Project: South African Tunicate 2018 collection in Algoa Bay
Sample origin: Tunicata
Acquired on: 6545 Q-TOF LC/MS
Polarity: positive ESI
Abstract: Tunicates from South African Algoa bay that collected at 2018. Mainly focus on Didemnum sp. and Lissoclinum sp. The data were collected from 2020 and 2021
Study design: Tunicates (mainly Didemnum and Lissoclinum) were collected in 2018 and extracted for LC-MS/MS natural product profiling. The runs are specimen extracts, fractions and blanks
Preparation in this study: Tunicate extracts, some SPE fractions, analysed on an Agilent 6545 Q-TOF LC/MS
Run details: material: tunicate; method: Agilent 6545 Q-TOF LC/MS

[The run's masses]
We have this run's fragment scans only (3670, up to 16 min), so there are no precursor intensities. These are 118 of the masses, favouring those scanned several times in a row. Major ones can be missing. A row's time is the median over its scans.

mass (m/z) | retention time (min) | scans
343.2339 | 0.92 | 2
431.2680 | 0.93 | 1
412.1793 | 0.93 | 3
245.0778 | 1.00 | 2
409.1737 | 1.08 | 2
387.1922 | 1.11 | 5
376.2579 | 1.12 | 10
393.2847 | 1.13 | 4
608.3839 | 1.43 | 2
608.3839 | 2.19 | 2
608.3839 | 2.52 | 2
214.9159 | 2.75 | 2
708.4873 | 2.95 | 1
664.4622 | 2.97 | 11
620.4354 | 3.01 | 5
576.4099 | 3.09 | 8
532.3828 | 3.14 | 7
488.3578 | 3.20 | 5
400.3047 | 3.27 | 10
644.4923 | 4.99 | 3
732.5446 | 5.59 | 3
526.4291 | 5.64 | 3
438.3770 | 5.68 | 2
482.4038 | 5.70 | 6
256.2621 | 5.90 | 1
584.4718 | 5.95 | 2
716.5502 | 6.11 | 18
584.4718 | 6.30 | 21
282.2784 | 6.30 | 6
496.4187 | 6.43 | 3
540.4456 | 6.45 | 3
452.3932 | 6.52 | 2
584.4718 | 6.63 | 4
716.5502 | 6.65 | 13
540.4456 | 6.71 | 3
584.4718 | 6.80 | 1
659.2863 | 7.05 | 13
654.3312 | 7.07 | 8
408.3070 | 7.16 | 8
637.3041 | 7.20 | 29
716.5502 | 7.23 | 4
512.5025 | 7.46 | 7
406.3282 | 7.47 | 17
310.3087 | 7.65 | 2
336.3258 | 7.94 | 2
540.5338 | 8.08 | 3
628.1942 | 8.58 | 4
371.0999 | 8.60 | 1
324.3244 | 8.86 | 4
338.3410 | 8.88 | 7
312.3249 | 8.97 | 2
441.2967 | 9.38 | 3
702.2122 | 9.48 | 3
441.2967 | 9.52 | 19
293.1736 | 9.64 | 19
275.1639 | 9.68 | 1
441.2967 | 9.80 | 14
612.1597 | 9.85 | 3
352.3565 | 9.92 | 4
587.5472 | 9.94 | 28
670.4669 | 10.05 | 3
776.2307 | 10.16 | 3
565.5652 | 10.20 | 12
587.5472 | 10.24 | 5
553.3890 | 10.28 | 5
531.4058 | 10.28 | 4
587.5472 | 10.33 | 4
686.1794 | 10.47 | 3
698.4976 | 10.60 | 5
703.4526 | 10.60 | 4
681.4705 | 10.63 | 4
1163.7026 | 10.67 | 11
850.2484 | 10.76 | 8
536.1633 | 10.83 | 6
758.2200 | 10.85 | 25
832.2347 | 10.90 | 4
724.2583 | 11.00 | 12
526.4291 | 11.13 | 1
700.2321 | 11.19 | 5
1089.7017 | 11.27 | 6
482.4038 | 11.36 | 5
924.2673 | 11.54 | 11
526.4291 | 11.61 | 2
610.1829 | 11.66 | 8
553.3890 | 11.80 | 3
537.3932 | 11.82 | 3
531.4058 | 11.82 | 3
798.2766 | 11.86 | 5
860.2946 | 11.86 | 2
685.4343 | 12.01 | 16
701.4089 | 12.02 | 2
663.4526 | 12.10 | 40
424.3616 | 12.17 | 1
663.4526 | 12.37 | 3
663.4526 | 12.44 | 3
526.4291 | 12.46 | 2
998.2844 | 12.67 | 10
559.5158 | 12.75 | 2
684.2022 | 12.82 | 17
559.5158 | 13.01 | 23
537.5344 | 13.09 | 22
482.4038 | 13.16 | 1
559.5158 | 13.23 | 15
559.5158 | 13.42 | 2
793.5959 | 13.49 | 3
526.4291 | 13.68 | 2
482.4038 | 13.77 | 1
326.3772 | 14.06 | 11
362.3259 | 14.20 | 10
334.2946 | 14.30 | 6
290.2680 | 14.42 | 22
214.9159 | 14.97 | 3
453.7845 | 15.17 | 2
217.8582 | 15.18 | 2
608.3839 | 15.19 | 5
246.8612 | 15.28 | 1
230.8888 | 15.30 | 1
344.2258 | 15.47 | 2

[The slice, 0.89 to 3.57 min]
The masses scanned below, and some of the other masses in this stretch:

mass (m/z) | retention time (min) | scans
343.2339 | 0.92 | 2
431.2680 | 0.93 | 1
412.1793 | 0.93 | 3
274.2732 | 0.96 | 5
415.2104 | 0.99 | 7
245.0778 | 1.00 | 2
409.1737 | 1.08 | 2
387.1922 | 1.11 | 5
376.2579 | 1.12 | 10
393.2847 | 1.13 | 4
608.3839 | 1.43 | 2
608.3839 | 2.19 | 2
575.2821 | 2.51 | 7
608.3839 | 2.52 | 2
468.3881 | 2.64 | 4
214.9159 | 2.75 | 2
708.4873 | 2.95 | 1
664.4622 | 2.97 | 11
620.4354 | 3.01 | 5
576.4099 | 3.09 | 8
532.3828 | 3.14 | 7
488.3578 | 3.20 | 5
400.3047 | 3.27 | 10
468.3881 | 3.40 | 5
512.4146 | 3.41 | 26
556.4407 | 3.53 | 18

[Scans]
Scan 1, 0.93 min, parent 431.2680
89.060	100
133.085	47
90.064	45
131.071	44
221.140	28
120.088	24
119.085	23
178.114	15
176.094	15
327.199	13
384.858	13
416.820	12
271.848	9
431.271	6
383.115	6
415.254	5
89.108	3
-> Fragments with one fitting formula: 131.071 C6H11O3+, 119.085 C9H11+, 89.060 C4H9O2+. No formula scored well. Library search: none.

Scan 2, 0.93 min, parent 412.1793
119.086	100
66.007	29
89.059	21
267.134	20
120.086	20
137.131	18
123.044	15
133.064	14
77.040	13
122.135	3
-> Fragments with one fitting formula: 119.086 C9H11+, 89.059 C4H9O2+. No formula scored well. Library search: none.

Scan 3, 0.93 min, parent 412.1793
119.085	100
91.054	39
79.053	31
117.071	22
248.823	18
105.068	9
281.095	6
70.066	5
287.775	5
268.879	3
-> Fragments with one fitting formula: 119.085 C9H11+, 117.071 C9H9+, 91.054 C7H7+, 70.066 C4H8N+. Ranked ion formulas (unconfirmed): C14H31NNaO11+ 0.27. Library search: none.

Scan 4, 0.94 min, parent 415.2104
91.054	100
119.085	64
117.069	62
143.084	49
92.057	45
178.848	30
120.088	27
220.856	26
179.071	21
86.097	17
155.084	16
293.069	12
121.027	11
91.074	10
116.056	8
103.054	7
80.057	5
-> Fragments with one fitting formula: 119.085 C9H11+, 103.054 C8H7+, 91.054 C7H7+, 86.097 C5H12N+. No formula scored well. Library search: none.

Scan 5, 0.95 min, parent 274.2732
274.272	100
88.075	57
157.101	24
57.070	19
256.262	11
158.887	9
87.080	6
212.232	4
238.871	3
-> Tentatively Lauryldiethanolamine, CCCCCCCCCCCCN(CCO)CCO or a related isomer (C16H35NO2, [M+H]+).
Annotated peaks:
  274.272 = C16H36NO2+ (precursor)
  256.262 = C16H34NO+ (H2O lost)
  88.075 = C4H10NO+
  87.080 = C5H11O+
  57.070 = C4H9+

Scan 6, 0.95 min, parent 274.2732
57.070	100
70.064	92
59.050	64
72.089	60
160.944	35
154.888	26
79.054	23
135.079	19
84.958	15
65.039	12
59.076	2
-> Tentative composition C16H36NO2+.

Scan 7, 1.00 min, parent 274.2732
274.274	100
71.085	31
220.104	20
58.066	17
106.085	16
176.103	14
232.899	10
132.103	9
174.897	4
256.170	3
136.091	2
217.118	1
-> Tentative composition C16H36NO2+.
Annotated peaks:
  274.274 = C16H36NO2+ (precursor)
  132.103 = C6H14NO2+
  106.085 = C4H12NO2+
  71.085 = C5H11+
  58.066 = C3H8N+
Ranked candidates for C16H32O2 [M+NH4]+:
  Methyl pentadecanoate, CCCCCCCCCCCCCCC(=O)OC: 13%
  something else: 87%

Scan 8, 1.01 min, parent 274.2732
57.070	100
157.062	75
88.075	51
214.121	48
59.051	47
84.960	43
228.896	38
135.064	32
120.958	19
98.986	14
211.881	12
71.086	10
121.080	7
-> Ion formula C16H36NO2+; adduct and structure open. Much of the strong signal is not assigned to this ion.

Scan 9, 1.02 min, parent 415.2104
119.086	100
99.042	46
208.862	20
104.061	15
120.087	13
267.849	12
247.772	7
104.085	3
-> Tentative composition C22H32NaO6+.
Annotated peaks:
  119.086 = C9H11+
  104.061 = C8H8+•
  99.042 = C3H8NaO2+

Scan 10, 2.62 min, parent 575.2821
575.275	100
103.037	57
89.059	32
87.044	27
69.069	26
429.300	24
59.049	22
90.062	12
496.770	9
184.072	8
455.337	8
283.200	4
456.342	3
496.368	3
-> Fragments with one fitting formula: 89.059 C4H9O2+, 87.044 C4H7O2+, 59.049 C3H7O+. No formula scored well. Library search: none.

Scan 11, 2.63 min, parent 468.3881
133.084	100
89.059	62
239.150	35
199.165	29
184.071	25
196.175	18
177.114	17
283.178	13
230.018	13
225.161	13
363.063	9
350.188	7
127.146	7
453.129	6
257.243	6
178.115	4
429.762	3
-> Tentative composition C24H54NO7+. A better scan would help confirm this. Much of the strong signal is not assigned to this ion.

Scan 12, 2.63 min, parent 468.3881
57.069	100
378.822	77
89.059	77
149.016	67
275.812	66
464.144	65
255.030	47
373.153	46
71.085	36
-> Tentative composition C24H54NO7+. A better scan would help confirm this. Much of the strong signal is not assigned to this ion.

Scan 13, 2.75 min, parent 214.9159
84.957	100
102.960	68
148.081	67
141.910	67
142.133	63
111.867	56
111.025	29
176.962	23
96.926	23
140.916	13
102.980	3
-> Likely inorganic or metal-containing ion.

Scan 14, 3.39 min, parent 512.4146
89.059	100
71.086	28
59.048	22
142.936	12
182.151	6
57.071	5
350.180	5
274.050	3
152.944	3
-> Tentatively Dodecylheptaglycol, CCCCCCCCCCCCOCCOCCOCCOCCOCCOCCOCCO or a related isomer (C26H54O8, [M+NH4]+). Class: Organooxygen compounds.
Annotated peaks:
  89.059 = C4H9O2+
  71.086 = C5H11+
  59.048 = C3H7O+
  57.071 = C4H9+

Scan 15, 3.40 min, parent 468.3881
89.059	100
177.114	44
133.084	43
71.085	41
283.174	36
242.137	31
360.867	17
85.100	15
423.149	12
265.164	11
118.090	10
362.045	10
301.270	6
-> Tentative composition C24H54NO7+. A better scan would help confirm this.
Annotated peaks:
  283.174 = C12H27O7+
  85.100 = C6H13+
  71.085 = C5H11+
Ranked candidates for C24H50O7 [M+NH4]+:
  Hexaethylene glycol monododecyl ether, CCCCCCCCCCCCOCCOCCOCCOCCOCCOCCO: 21%
  something else: 79%

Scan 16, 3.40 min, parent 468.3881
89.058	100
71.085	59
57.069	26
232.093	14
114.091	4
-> Tentative composition C24H54NO7+. A better scan would help confirm this.

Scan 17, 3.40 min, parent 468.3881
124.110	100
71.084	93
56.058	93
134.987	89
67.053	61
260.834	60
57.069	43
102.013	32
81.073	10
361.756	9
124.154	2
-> Tentative composition C24H54NO7+. A better scan would help confirm this. Much of the strong signal is not assigned to this ion.

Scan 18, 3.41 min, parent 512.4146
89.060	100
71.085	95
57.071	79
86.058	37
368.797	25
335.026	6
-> Tentatively Dodecylheptaglycol, CCCCCCCCCCCCOCCOCCOCCOCCOCCOCCOCCO or a related isomer (C26H54O8, [M+NH4]+). Class: Organooxygen compounds. A better scan would help confirm this.
Annotated peaks:
  89.060 = C4H9O2+
  71.085 = C5H11+
  57.071 = C4H9+

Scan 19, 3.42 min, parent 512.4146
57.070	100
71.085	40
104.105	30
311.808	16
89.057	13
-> Tentative composition C30H58NO3S+.
Annotated peaks:
  71.085 = C5H11+
  57.070 = C4H9+
Ranked candidates for C30H54O3S [M+NH4]+:
  2-tetracosylbenzenesulfonic acid, CCCCCCCCCCCCCCCCCCCCCCCCc1ccccc1S(=O)(=O)O: 6%
  4-tetracosylbenzenesulfonic acid, CCCCCCCCCCCCCCCCCCCCCCCCc1ccc(S(=O)(=O)O)cc1: 3%
  2,3-didodecylbenzenesulfonic acid, CCCCCCCCCCCCc1cccc(S(=O)(=O)O)c1CCCCCCCCCCCC: 3%
  something else: 88%

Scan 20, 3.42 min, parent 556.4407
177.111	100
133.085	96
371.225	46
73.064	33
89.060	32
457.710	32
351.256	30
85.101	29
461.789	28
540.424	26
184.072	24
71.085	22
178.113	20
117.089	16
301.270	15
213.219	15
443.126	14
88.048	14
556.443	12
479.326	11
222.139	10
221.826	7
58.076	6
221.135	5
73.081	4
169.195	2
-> Likely formula C28H58O9 ([M+NH4]+, ion C28H62NO9+).

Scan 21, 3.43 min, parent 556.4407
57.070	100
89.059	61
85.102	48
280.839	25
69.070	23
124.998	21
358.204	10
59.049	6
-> Tentatively Octaethylene glycol monododecyl ether, CCCCCCCCCCCCOCCOCCOCCOCCOCCOCCOCCOCCO or a related isomer (C28H58O9, [M+NH4]+).
Annotated peaks:
  89.059 = C4H9O2+
  85.102 = C6H13+
  69.070 = C5H9+
  59.049 = C3H7O+
  57.070 = C4H9+
Ranked candidates for C28H58O9 [M+NH4]+:
  Octaethylene glycol monododecyl ether, CCCCCCCCCCCCOCCOCCOCCOCCOCCOCCOCCOCCO: 36%
  CCCCCCCCCCOCCOCCOCCOCCOCCOCCOCCOCCOCC: 7%
  something else: 57%

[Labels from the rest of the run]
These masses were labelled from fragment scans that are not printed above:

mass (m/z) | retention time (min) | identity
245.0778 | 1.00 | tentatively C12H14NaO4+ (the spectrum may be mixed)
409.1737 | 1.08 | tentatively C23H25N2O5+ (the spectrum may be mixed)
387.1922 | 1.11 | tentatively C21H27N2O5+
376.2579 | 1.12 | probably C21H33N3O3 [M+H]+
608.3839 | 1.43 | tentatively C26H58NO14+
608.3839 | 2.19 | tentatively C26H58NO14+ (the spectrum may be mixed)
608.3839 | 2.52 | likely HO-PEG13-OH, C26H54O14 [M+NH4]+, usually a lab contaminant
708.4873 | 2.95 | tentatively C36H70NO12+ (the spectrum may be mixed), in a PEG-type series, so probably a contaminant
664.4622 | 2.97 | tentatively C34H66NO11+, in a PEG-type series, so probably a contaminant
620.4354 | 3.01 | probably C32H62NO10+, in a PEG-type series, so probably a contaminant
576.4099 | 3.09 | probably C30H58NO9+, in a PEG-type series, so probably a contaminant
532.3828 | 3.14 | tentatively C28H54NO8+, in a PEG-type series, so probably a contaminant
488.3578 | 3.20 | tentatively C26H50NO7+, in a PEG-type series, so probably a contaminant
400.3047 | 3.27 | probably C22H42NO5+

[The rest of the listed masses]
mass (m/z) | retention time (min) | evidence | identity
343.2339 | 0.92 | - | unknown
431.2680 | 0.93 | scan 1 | unknown
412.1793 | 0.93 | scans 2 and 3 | unknown
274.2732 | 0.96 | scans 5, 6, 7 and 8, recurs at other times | tentatively Lauryldiethanolamine or an isomer, C16H35NO2 [M+H]+, usually a lab contaminant (perhaps background, or a peak's tail)
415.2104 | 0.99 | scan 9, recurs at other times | tentatively C22H32NaO6+ (perhaps background, or a peak's tail)
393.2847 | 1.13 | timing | probably [M+NH4]+ of the molecule that gives 376.2579 (C21H33N3O3)
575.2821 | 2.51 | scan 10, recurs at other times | unknown (perhaps background, or a peak's tail)
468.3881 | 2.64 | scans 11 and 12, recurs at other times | tentatively C24H54NO7+ (the spectrum may be mixed) (perhaps background, or a peak's tail)
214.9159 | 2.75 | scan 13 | probably an inorganic or metal-containing ion
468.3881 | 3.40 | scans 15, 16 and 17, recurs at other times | tentatively C24H54NO7+ (perhaps background, or a peak's tail)
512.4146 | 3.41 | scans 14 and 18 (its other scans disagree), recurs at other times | tentatively Dodecylheptaglycol or an isomer, C26H54O8 [M+NH4]+, usually a lab contaminant (perhaps background, or a peak's tail)
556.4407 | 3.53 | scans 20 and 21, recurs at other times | tentatively Octaethylene glycol monododecyl ether or an isomer, C28H58O9 [M+NH4]+, usually a lab contaminant (perhaps background, or a peak's tail)

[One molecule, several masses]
- At 1.12 min, 2 masses probably come from one molecule, C21H33N3O3: 376.2579 [M+H]+ and 393.2847 [M+NH4]+.